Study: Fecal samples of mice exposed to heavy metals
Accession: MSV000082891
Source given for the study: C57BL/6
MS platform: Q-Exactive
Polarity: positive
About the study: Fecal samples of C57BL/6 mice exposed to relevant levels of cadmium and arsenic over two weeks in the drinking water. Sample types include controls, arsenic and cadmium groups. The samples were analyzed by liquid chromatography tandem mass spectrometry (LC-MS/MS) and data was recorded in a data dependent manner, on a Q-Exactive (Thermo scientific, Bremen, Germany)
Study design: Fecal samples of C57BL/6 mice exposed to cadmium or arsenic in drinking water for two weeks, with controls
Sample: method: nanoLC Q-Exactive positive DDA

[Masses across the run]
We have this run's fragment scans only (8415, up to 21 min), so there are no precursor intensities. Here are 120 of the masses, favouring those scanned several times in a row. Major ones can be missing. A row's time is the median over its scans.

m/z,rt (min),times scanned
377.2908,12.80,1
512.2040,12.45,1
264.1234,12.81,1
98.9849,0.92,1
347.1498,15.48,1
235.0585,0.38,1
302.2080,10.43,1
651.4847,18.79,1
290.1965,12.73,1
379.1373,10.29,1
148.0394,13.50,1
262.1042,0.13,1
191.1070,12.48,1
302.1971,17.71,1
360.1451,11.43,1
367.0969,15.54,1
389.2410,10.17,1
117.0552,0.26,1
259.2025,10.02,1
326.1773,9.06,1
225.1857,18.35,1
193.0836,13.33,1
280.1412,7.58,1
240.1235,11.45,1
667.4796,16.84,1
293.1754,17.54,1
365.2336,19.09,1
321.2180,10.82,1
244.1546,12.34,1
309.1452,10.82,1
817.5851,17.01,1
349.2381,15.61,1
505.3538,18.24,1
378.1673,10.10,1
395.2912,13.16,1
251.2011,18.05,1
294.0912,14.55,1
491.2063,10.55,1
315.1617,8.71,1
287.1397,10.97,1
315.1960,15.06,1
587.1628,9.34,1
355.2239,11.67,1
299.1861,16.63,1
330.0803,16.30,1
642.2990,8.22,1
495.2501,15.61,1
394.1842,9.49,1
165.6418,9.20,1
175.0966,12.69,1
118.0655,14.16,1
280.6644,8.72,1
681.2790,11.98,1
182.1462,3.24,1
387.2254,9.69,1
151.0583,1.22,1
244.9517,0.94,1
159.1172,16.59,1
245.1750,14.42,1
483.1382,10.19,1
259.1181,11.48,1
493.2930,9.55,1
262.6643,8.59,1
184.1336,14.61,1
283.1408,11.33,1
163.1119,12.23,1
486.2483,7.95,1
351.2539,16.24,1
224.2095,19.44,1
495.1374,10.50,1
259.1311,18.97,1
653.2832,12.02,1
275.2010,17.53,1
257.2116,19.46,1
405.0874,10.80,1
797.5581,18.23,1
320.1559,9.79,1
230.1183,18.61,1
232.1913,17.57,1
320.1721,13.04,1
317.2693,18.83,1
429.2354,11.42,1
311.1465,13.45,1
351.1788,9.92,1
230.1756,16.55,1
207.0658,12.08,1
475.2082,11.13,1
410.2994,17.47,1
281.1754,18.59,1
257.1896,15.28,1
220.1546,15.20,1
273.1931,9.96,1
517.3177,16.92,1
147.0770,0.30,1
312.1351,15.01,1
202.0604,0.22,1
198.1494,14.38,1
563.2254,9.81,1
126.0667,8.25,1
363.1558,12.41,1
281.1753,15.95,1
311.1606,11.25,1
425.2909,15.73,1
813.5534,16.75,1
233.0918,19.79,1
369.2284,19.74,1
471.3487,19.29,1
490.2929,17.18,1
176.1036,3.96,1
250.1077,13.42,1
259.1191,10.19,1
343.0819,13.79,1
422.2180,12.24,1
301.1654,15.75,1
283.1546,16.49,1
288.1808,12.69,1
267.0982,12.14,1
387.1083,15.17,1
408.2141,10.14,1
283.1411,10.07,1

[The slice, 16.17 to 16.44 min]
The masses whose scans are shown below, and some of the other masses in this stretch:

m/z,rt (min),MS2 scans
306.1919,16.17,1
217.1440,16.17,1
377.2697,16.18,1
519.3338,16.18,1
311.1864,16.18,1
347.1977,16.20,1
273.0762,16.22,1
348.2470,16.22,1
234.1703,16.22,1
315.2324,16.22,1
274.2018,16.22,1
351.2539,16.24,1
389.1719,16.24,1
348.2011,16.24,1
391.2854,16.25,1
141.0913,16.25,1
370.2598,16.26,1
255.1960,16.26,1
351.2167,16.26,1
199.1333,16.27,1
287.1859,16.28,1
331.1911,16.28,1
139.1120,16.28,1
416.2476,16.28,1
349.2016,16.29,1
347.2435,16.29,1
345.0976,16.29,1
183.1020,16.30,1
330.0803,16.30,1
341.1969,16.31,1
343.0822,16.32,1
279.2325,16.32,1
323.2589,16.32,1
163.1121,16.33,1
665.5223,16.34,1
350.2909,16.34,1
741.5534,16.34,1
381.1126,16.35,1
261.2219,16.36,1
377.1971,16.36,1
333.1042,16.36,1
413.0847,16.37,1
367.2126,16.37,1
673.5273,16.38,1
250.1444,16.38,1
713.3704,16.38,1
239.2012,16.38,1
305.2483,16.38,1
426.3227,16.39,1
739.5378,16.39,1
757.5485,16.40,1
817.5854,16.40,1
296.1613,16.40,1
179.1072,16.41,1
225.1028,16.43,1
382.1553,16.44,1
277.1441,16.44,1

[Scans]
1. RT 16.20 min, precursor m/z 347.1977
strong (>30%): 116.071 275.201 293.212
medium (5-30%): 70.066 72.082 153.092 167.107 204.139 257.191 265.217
Ion C19H27N2O4+, likely [M+H]+ of C19H26N2O4; structure open. Estimated probability 0.94. Likely class: Carboxylic acids and derivatives.
Peak formulas, by exact mass:
  m/z 275.201 C18H27O2+ loss of CN2O2
  m/z 257.191 C18H25O+ loss of CH2N2O3
  m/z 204.139 C13H18NO+
  m/z 167.107 C10H15O2+
  m/z 153.092 C9H13O2+
  m/z 116.071 C5H10NO2+
  m/z 72.082 C4H10N+
  m/z 70.066 C4H8N+
Candidates for C19H26N2O4 [M+H]+, with the chance of each:
  CC(C)C(NC(=O)CCc1ccccc1)C(=O)N1CCCC1C(=O)O, p=0.24
  none of these, p=0.76

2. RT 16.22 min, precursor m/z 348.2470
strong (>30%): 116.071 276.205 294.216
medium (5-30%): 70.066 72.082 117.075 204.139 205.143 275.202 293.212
Losses from the precursor: 3 H2O to 294.216. By mass alone: 116.071 C5H10NO2+, 72.082 C4H10N+, 70.066 C4H8N+. Formula: undetermined. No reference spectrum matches.

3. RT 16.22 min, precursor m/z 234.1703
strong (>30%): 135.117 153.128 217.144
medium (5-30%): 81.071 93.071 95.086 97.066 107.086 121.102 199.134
Tentatively Undecanedioic acid, O=C(O)CCCCCCCCCC(=O)O (C11H20O4, [M+NH4]+). Estimated probability 0.65.
Peak formulas, by exact mass:
  m/z 217.144 C11H21O4+ loss of NH3
  m/z 199.134 C11H19O3+ loss of H2O + NH3
  m/z 153.128 C10H17O+
  m/z 135.117 C10H15+
  m/z 121.102 C9H13+
  m/z 107.086 C8H11+
  m/z 97.066 C6H9O+
  m/z 95.086 C7H11+
  m/z 93.071 C7H9+
  m/z 81.071 C6H9+
Candidates for C11H20O4 [M+NH4]+, with the chance of each:
  Undecanedioic acid, O=C(O)CCCCCCCCCC(=O)O, p=0.65
  none of these, p=0.35

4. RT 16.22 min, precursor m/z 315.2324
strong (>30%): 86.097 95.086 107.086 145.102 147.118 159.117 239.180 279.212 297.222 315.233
Losses from the precursor: H2O to 297.222, 2 H2O to 279.212. By mass alone: 159.117 C12H15+, 147.118 C11H15+, 145.102 C11H13+, 107.086 C8H11+, 95.086 C7H11+, 86.097 C5H12N+. Formula: undetermined. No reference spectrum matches.

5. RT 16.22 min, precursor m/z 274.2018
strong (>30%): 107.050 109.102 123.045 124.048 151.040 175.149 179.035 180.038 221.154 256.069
Ion C14H28NO4+, likely [M+NH4]+ of C14H24O4; structure open. Estimated probability 0.97.
Peak formulas, by exact mass:
  m/z 221.154 C14H21O2+ loss of 2 H2O + NH3
  m/z 175.149 C13H19+
  m/z 123.045 C7H7O2+
  m/z 109.102 C8H13+
  m/z 107.050 C7H7O+

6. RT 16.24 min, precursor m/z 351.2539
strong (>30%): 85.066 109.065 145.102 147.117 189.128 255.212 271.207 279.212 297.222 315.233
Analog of Alfaxalone (CC(=O)C1CCC2C3CCC4CC(O)CCC4(C)C3C(=O)CC12C); mass difference +18.0106, +H2O. (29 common, 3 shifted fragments) Ion formula C21H35O4+. The formula is firmer than the structure.
Peak formulas, by exact mass:
  m/z 315.233 C21H31O2+ loss of 2 H2O
  m/z 297.222 C21H29O+ loss of 3 H2O
  m/z 279.212 C21H27+
  m/z 255.212 C19H27+
  m/z 189.128 C13H17O+
  m/z 147.117 C11H15+
  m/z 145.102 C11H13+
  m/z 109.065 C7H9O+
  m/z 85.066 C5H9O+

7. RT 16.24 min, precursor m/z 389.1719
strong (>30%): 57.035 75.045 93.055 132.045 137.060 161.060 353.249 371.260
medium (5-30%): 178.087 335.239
By mass alone: 93.055 C3H9O3+, 75.045 C3H7O2+. Formula: undetermined. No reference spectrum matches.

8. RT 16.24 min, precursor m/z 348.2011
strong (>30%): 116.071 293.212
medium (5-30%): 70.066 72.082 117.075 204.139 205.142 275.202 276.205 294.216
Ion C19H27N2O4+, likely [M+H]+ of C19H26N2O4; structure open. Estimated probability 0.78. Likely class: Carboxylic acids and derivatives. What was isolated is the M+1 isotope of that ion.

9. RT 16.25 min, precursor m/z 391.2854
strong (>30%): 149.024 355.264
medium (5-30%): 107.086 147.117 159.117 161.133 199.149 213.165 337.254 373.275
Ion C24H39O4+, likely [M+H]+ of C24H38O4; structure open. Estimated probability 0.78. Likely class: Steroids and steroid derivatives.
Peak formulas, by exact mass:
  m/z 373.275 C24H37O3+ loss of H2O
  m/z 355.264 C24H35O2+ loss of 2 H2O
  m/z 337.254 C24H33O+ loss of 3 H2O
  m/z 213.165 C16H21+
  m/z 199.149 C15H19+
  m/z 161.133 C12H17+
  m/z 159.117 C12H15+
  m/z 149.024 C8H5O3+
  m/z 147.117 C11H15+
  m/z 107.086 C8H11+
Candidates for C24H38O4 [M+H]+, with the chance of each:
  CC(CCC(=O)O)C1CCC2C3CC(=O)C4CC(O)CCC4(C)C3CCC12C, p=0.09
  3beta,7beta-Dihydroxychol-5-en-24-oic Acid, CC(CCC(=O)O)C1CCC2C3C(O)C=C4CC(O)CCC4(C)C3CCC12C, p=0.05
  none of these, p=0.86

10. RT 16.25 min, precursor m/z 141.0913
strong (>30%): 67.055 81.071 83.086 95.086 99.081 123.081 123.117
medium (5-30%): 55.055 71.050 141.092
Ion C8H13O2+, likely [M+H]+ of C8H12O2; structure open. Estimated probability 0.81.
Peak formulas, by exact mass:
  m/z 141.092 precursor
  m/z 123.081 C8H11O+ loss of H2O
  m/z 99.081 C6H11O+ loss of C2H2O
  m/z 95.086 C7H11+ loss of CH2O2
  m/z 83.086 C6H11+ loss of C2H2O2
  m/z 81.071 C6H9+ loss of C2H4O2
  m/z 71.050 C4H7O+ loss of C4H6O
  m/z 67.055 C5H7+ loss of C3H6O2
  m/z 55.055 C4H7+ loss of C4H6O2

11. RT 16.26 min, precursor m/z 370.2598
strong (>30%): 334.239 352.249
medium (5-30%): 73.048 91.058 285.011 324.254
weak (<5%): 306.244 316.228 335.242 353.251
Ion formula C20H36NO5+; adduct and structure open. Estimated probability 0.98.
Peak formulas, by exact mass:
  m/z 352.249 C20H34NO4+ loss of H2O
  m/z 334.239 C20H32NO3+ loss of 2 H2O
  m/z 324.254 C19H34NO3+ loss of CH2O2

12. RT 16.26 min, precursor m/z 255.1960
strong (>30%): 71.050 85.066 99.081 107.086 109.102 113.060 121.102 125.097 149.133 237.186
Ion C15H27O3+, likely [M+H]+ of C15H26O3; structure open. Estimated probability 0.93.
Peak formulas, by exact mass:
  m/z 237.186 C15H25O2+ loss of H2O
  m/z 149.133 C11H17+
  m/z 125.097 C8H13O+
  m/z 121.102 C9H13+
  m/z 113.060 C6H9O2+
  m/z 109.102 C8H13+
  m/z 107.086 C8H11+
  m/z 99.081 C6H11O+
  m/z 85.066 C5H9O+
  m/z 71.050 C4H7O+

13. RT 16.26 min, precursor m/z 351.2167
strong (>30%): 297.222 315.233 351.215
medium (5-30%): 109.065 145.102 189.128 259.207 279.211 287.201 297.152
Losses from the precursor: CH2O2 + H2O to 287.201. By mass alone: 145.102 C11H13+, 109.065 C7H9O+. Formula: undetermined. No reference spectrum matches.

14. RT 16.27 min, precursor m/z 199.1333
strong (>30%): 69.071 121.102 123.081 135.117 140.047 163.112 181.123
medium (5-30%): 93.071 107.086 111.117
Elutes with scan 3, and the two masses fit one molecule, C11H20O4, as [M+NH4]+ there and [M+H-H2O]+ here. The ion is then C11H19O3+.
Peak formulas, by exact mass:
  m/z 181.123 C11H17O2+ loss of H2O
  m/z 163.112 C11H15O+ loss of 2 H2O
  m/z 135.117 C10H15+ loss of CH2O2 + H2O
  m/z 123.081 C8H11O+ loss of C3H8O2
  m/z 121.102 C9H13+ loss of C2H6O3
  m/z 111.117 C8H15+ loss of C3H4O3
  m/z 107.086 C8H11+ loss of C3H8O3
  m/z 93.071 C7H9+
  m/z 69.071 C5H9+

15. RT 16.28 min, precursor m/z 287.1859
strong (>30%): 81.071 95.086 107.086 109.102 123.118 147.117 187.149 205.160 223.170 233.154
Ion C15H27O5+, likely [M+H]+ of C15H26O5; structure open. Estimated probability 0.83.
Peak formulas, by exact mass:
  m/z 233.154 C15H21O2+ loss of 3 H2O
  m/z 223.170 C14H23O2+ loss of CH2O2 + H2O
  m/z 205.160 C14H21O+
  m/z 187.149 C14H19+
  m/z 147.117 C11H15+
  m/z 123.118 C9H15+
  m/z 109.102 C8H13+
  m/z 107.086 C8H11+
  m/z 95.086 C7H11+
  m/z 81.071 C6H9+

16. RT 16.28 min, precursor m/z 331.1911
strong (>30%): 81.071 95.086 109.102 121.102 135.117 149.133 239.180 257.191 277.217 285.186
Ion formula C20H27O4+; adduct and structure open. Estimated probability 0.99.
Peak formulas, by exact mass:
  m/z 285.186 C19H25O2+ loss of CH2O2
  m/z 257.191 C18H25O+ loss of C2H2O3
  m/z 239.180 C18H23+ loss of C2H4O4
  m/z 149.133 C11H17+
  m/z 135.117 C10H15+
  m/z 121.102 C9H13+
  m/z 109.102 C8H13+
  m/z 95.086 C7H11+
  m/z 81.071 C6H9+

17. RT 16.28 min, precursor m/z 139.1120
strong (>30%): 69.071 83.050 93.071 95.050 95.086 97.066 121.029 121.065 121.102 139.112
Ion C9H15O+, likely [M+H]+ of C9H14O; structure open. Estimated probability 0.83.
Peak formulas, by exact mass:
  m/z 139.112 precursor
  m/z 121.102 C9H13+ loss of H2O
  m/z 97.066 C6H9O+ loss of C3H6
  m/z 95.086 C7H11+ loss of C2H4O
  m/z 95.050 C6H7O+ loss of C3H8
  m/z 93.071 C7H9+ loss of C2H6O
  m/z 83.050 C5H7O+ loss of C4H8
  m/z 69.071 C5H9+ loss of C4H6O

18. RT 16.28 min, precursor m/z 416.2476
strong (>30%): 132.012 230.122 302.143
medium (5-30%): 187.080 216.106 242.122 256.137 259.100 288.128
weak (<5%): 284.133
Level 4: C21H37NO5S | [M+H]+.
Peak formulas, by exact mass:
  m/z 302.143 C14H24NO4S+
  m/z 288.128 C13H22NO4S+
  m/z 284.133 C14H22NO3S+
  m/z 259.100 C12H19O4S+
  m/z 256.137 C13H22NO2S+
  m/z 242.122 C12H20NO2S+
  m/z 230.122 C11H20NO2S+
  m/z 216.106 C10H18NO2S+
  m/z 187.080 C9H15O2S+
  m/z 132.012 C4H6NO2S+

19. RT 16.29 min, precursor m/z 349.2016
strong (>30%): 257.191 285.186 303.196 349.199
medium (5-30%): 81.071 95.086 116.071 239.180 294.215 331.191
Ion C20H29O5+, likely [M+H]+ of C20H28O5; structure open. Estimated probability 0.93.
Peak formulas, by exact mass:
  m/z 349.199 precursor
  m/z 331.191 C20H27O4+ loss of H2O
  m/z 303.196 C19H27O3+ loss of CH2O2
  m/z 285.186 C19H25O2+ loss of CH2O2 + H2O
  m/z 257.191 C18H25O+ loss of C2H4O4
  m/z 239.180 C18H23+
  m/z 95.086 C7H11+
  m/z 81.071 C6H9+
Candidates for C20H28O5 [M+H]+, with the chance of each:
  C=C1CC23CC1CCC2C1(CO)CCCC(C)(C(=O)O)C1C3C(=O)O, p=0.05
  Gibberellin A53, C=C1CC23CC1(O)CCC2C1(C)CCCC(C)(C(=O)O)C1C3C(=O)O, p=0.05
  C=C1C(=O)OC23CCC4C(C)(C(=O)O)CCCC4(C)C2CCC1(O)C3, p=0.05
  C=C1CC2(C=O)CC1CCC2C1(C)CCCC(C)(C(=O)O)C1C(=O)O, p=0.04
  none of these, p=0.81

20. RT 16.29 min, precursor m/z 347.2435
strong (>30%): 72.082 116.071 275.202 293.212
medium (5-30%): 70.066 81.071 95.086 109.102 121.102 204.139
Losses from the precursor: 3 H2O to 293.212. By mass alone: 121.102 C9H13+, 116.071 C5H10NO2+, 109.102 C8H13+, 95.086 C7H11+, 81.071 C6H9+, 72.082 C4H10N+, 70.066 C4H8N+. Formula: undetermined. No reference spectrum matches.

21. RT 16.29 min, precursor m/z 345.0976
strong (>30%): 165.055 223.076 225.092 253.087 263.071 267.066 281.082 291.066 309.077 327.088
Ion formula C18H17O7+; adduct and structure open. Estimated probability 1.00.
Peak formulas, by exact mass:
  m/z 327.088 C18H15O6+ loss of H2O
  m/z 309.077 C18H13O5+ loss of 2 H2O
  m/z 291.066 C18H11O4+ loss of 3 H2O
  m/z 281.082 C17H13O4+ loss of CH2O2 + H2O
  m/z 267.066 C16H11O4+ loss of C2H6O3
  m/z 263.071 C17H11O3+
  m/z 253.087 C16H13O3+ loss of C2H4O4
  m/z 225.092 C15H13O2+
  m/z 223.076 C15H11O2+
  m/z 165.055 C9H9O3+

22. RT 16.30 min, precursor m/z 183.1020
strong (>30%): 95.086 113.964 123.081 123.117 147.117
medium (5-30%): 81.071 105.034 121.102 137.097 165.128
Ion formula C10H15O3+; adduct and structure open. Estimated probability 1.00.
Peak formulas, by exact mass:
  m/z 137.097 C9H13O+ loss of CH2O2
  m/z 123.081 C8H11O+ loss of C2H4O2
  m/z 121.102 C9H13+ loss of CH2O3
  m/z 105.034 C7H5O+
  m/z 95.086 C7H11+ loss of C3H4O3
  m/z 81.071 C6H9+

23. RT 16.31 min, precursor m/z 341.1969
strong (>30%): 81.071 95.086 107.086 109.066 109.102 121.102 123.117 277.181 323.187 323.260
Tentative composition C18H29O6+. Estimated probability 0.78.
Peak formulas, by exact mass:
  m/z 323.187 C18H27O5+ loss of H2O
  m/z 277.181 C17H25O3+ loss of CH2O2 + H2O
  m/z 123.117 C9H15+
  m/z 121.102 C9H13+
  m/z 109.102 C8H13+
  m/z 109.066 C7H9O+
  m/z 107.086 C8H11+
  m/z 95.086 C7H11+
  m/z 81.071 C6H9+

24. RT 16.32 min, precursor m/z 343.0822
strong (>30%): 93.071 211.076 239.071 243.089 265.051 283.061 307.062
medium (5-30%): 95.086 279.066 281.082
Ion C18H15O7+, likely [M+H]+ of C18H14O7; structure open. Estimated probability 0.92.
Peak formulas, by exact mass:
  m/z 307.062 C18H11O5+ loss of 2 H2O
  m/z 283.061 C16H11O5+ loss of C2H4O2
  m/z 281.082 C17H13O4+ loss of CH2O3
  m/z 279.066 C17H11O4+ loss of CH2O2 + H2O
  m/z 265.051 C16H9O4+ loss of C2H6O3
  m/z 239.071 C15H11O3+
  m/z 211.076 C14H11O2+
  m/z 93.071 C7H9+

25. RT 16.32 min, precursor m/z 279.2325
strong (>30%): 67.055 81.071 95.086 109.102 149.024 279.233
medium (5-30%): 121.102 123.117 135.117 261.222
Ion formula C18H31O2+; adduct and structure open. Estimated probability 1.00. Likely class: Fatty Acyls.
Peak formulas, by exact mass:
  m/z 279.233 precursor
  m/z 261.222 C18H29O+ loss of H2O
  m/z 135.117 C10H15+
  m/z 123.117 C9H15+
  m/z 121.102 C9H13+
  m/z 109.102 C8H13+
  m/z 95.086 C7H11+
  m/z 81.071 C6H9+
  m/z 67.055 C5H7+

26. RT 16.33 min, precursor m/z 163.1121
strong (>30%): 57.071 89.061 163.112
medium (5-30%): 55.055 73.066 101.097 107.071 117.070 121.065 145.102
Ion formula C11H15O+; adduct and structure open. Estimated probability 0.97.
Peak formulas, by exact mass:
  m/z 163.112 precursor
  m/z 145.102 C11H13+ loss of H2O
  m/z 121.065 C8H9O+ loss of C3H6
  m/z 117.070 C9H9+ loss of C2H6O
  m/z 73.066 C4H9O+ loss of C7H6
  m/z 57.071 C4H9+
  m/z 55.055 C4H7+

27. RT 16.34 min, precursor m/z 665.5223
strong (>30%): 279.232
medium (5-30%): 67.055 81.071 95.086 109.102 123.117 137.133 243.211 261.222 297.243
Tentative composition C36H73O10+. Estimated probability 0.77.
Peak formulas, by exact mass:
  m/z 297.243 C18H33O3+
  m/z 279.232 C18H31O2+
  m/z 261.222 C18H29O+
  m/z 243.211 C18H27+
  m/z 137.133 C10H17+
  m/z 123.117 C9H15+
  m/z 109.102 C8H13+
  m/z 95.086 C7H11+
  m/z 81.071 C6H9+
  m/z 67.055 C5H7+

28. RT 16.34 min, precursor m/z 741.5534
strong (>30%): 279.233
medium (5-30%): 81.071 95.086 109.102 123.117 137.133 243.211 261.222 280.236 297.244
Tentative composition C42H77O10+. Estimated probability 0.56.
Peak formulas, by exact mass:
  m/z 297.244 C18H33O3+
  m/z 279.233 C18H31O2+
  m/z 261.222 C18H29O+
  m/z 243.211 C18H27+
  m/z 137.133 C10H17+
  m/z 123.117 C9H15+
  m/z 109.102 C8H13+
  m/z 95.086 C7H11+
  m/z 81.071 C6H9+

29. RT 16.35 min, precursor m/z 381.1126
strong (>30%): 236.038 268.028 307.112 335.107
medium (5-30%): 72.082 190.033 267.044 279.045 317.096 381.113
Ion C17H21N2O6S+, likely [M+H]+ of C17H20N2O6S; structure open. Estimated probability 0.86. Likely class: Carboxylic acids and derivatives.
Peak formulas, by exact mass:
  m/z 381.113 precursor
  m/z 335.107 C16H19N2O4S+ loss of CH2O2
  m/z 317.096 C16H17N2O3S+ loss of CH2O2 + H2O
  m/z 307.112 C15H19N2O3S+ loss of C2H2O3
  m/z 279.045 C12H11N2O4S+
  m/z 268.028 C11H10NO5S+
  m/z 267.044 C11H11N2O4S+
  m/z 236.038 C11H10NO3S+
  m/z 190.033 C10H8NOS+
  m/z 72.082 C4H10N+

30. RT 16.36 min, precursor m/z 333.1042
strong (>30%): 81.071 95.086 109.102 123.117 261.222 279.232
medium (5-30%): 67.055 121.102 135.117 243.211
By mass alone: 123.117 C9H15+, 121.102 C9H13+, 109.102 C8H13+, 95.086 C7H11+, 81.071 C6H9+, 67.055 C5H7+. Formula: undetermined. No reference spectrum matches.

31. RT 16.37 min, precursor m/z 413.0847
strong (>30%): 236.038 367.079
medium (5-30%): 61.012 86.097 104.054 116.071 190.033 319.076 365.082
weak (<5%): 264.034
Tentative composition C19H18NaO9+. Another ion of the same compound would help confirm this. Some main peaks are unassigned, so the spectrum may be mixed.

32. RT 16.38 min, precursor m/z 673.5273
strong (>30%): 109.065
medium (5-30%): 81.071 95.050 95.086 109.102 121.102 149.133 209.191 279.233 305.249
Formula candidates: C38H73O9+ 0.82. If right, neutral C38H72O9, [M+H]+. Assuming C38H73O9+: fragments: 305.249 C20H33O2+, 279.233 C18H31O2+, 209.191 C14H25O+, 149.133 C11H17+, 121.102 C9H13+, 109.102 C8H13+, 109.065 C7H9O+, 95.086 C7H11+, 95.050 C6H7O+, 81.071 C6H9+. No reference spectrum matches.

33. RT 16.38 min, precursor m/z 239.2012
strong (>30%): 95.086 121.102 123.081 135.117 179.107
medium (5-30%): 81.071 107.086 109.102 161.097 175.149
Ion C15H27O2+, likely [M+H]+ of C15H26O2; structure open. Estimated probability 0.74.
Peak formulas, by exact mass:
  m/z 175.149 C13H19+
  m/z 135.117 C10H15+
  m/z 123.081 C8H11O+
  m/z 121.102 C9H13+
  m/z 109.102 C8H13+
  m/z 107.086 C8H11+
  m/z 95.086 C7H11+
  m/z 81.071 C6H9+

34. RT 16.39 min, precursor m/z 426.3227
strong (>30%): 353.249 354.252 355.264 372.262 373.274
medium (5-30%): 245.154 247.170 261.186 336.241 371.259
Ion formula C24H44NO5+; adduct and structure open. This scan alone may not settle the call.

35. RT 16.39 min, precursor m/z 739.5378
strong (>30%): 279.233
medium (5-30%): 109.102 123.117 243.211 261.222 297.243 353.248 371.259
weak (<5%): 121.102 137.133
Formula candidates: C42H75O10+ 0.79. If right, neutral C42H74O10, [M+H]+. Assuming C42H75O10+: peaks explained: 371.259 C24H35O3+, 353.248 C24H33O2+, 297.243 C18H33O3+, 279.233 C18H31O2+, 261.222 C18H29O+, 243.211 C18H27+, 137.133 C10H17+, 123.117 C9H15+, 121.102 C9H13+, 109.102 C8H13+. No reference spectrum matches.

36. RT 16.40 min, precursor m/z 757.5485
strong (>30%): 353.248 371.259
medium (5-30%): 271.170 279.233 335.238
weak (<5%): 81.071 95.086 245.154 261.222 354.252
Formula candidates: C42H77O11+ 0.72. If right, neutral C42H76O11, [M+H]+. Assuming C42H77O11+: assigned product ions: 371.259 C24H35O3+, 353.248 C24H33O2+, 335.238 C24H31O+, 279.233 C18H31O2+, 271.170 C18H23O2+, 261.222 C18H29O+, 245.154 C16H21O2+. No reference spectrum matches.

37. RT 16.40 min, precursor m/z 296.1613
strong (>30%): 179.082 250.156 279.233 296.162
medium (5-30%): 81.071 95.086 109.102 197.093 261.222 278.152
Ion C14H22N3O4+, likely [M+H]+ of C14H21N3O4; structure open. Estimated probability 0.81.
Peak formulas, by exact mass:
  m/z 296.162 precursor
  m/z 278.152 C14H20N3O3+ loss of H2O
  m/z 250.156 C13H20N3O2+ loss of CH2O2
  m/z 197.093 C9H13N2O3+ loss of C5H9NO
  m/z 179.082 C9H11N2O2+
  m/z 109.102 C8H13+
  m/z 95.086 C7H11+
  m/z 81.071 C6H9+

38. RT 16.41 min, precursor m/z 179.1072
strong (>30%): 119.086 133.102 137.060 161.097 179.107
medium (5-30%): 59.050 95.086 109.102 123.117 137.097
Ion C11H15O2+, likely [M+H]+ of C11H14O2; structure open. Estimated probability 0.82.
Peak formulas, by exact mass:
  m/z 179.107 precursor
  m/z 161.097 C11H13O+ loss of H2O
  m/z 137.097 C9H13O+ loss of C2H2O
  m/z 137.060 C8H9O2+ loss of C3H6
  m/z 133.102 C10H13+ loss of CH2O2
  m/z 123.117 C9H15+ loss of C2O2
  m/z 119.086 C9H11+ loss of C2H4O2
  m/z 109.102 C8H13+ loss of C3H2O2
  m/z 95.086 C7H11+ loss of C4H4O2
  m/z 59.050 C3H7O+

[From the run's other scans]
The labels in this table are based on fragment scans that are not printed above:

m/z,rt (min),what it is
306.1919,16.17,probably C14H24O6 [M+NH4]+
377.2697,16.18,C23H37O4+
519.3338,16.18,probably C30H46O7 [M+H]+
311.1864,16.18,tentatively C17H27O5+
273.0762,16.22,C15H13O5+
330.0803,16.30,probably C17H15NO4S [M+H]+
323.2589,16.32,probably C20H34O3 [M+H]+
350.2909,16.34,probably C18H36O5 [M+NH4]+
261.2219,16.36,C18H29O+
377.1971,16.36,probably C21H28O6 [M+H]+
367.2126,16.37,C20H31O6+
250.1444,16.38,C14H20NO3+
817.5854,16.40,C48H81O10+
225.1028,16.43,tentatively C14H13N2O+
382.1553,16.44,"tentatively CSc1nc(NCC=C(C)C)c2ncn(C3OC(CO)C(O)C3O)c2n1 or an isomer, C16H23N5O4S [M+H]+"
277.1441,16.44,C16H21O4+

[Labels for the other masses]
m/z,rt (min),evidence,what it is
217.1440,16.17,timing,probably [M+H]+ of the molecule that gives 234.1703 (tentatively Undecanedioic acid)
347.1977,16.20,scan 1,probably C19H26N2O4 [M+H]+
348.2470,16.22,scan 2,no label
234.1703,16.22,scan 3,"tentatively Undecanedioic acid, C11H20O4 [M+NH4]+"
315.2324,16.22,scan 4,no label
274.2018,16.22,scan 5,probably C14H24O4 [M+NH4]+
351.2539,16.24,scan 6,C21H35O4+
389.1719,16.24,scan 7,no label
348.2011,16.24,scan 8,perhaps an isotope peak of C19H27N2O4+
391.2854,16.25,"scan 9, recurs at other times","probably C24H38O4 [M+H]+ (perhaps background, or a peak's tail)"
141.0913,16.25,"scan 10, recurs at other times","probably C8H12O2 [M+H]+ (perhaps background, or a peak's tail)"
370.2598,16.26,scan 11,C20H36NO5+
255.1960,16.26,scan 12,probably C15H26O3 [M+H]+
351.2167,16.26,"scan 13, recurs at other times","no label (perhaps background, or a peak's tail)"
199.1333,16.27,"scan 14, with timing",probably [M+H-H2O]+ of the molecule that gives 234.1703 (tentatively Undecanedioic acid)
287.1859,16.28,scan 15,probably C15H26O5 [M+H]+
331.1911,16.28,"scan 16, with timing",probably [M+H-H2O]+ of the molecule that gives 349.2016 (C20H28O5)
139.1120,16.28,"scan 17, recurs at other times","probably C9H14O [M+H]+ (perhaps background, or a peak's tail)"
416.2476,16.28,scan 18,probably C21H37NO5S [M+H]+
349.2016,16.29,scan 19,probably C20H28O5 [M+H]+
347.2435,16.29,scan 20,no label
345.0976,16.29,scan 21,C18H17O7+
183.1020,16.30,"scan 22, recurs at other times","C10H15O3+ (perhaps background, or a peak's tail)"
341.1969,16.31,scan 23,tentatively C18H29O6+
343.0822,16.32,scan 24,probably C18H14O7 [M+H]+
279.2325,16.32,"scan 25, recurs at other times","C18H31O2+ (perhaps background, or a peak's tail)"
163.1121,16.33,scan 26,C11H15O+
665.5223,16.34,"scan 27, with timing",probably [2M+H]+ of the molecule that gives 350.2909 (C18H36O5)
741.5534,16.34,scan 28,tentatively C42H77O10+
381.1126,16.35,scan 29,probably C17H20N2O6S [M+H]+
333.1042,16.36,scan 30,no label
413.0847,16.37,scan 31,tentatively C19H18NaO9+ (the spectrum may be mixed)
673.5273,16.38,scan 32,no label
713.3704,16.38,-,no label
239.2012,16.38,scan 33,probably C15H26O2 [M+H]+
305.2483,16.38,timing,probably [M+H-H2O]+ of the molecule that gives 323.2589 (C20H34O3)
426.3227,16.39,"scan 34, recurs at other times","probably C24H44NO5+ (perhaps background, or a peak's tail)"
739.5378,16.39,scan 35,no label
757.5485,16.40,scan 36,no label
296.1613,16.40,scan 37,probably C14H21N3O4 [M+H]+
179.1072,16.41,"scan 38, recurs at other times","probably C11H14O2 [M+H]+ (perhaps background, or a peak's tail)"

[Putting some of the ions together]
- At 16.22 min, 3 masses probably come from one molecule, tentatively Undecanedioic acid (C11H20O4): 234.1703 [M+NH4]+, 217.1440 [M+H]+ and 199.1333 [M+H-H2O]+.
- At 16.29 min, 2 masses probably come from one molecule, C20H28O5: 349.2016 [M+H]+ and 331.1911 [M+H-H2O]+.
- At 16.32 min, 2 masses probably come from one molecule, C20H34O3: 323.2589 [M+H]+ and 305.2483 [M+H-H2O]+.
- At 16.34 min, 2 masses probably come from one molecule, C18H36O5: 350.2909 [M+NH4]+ and 665.5223 [2M+H]+.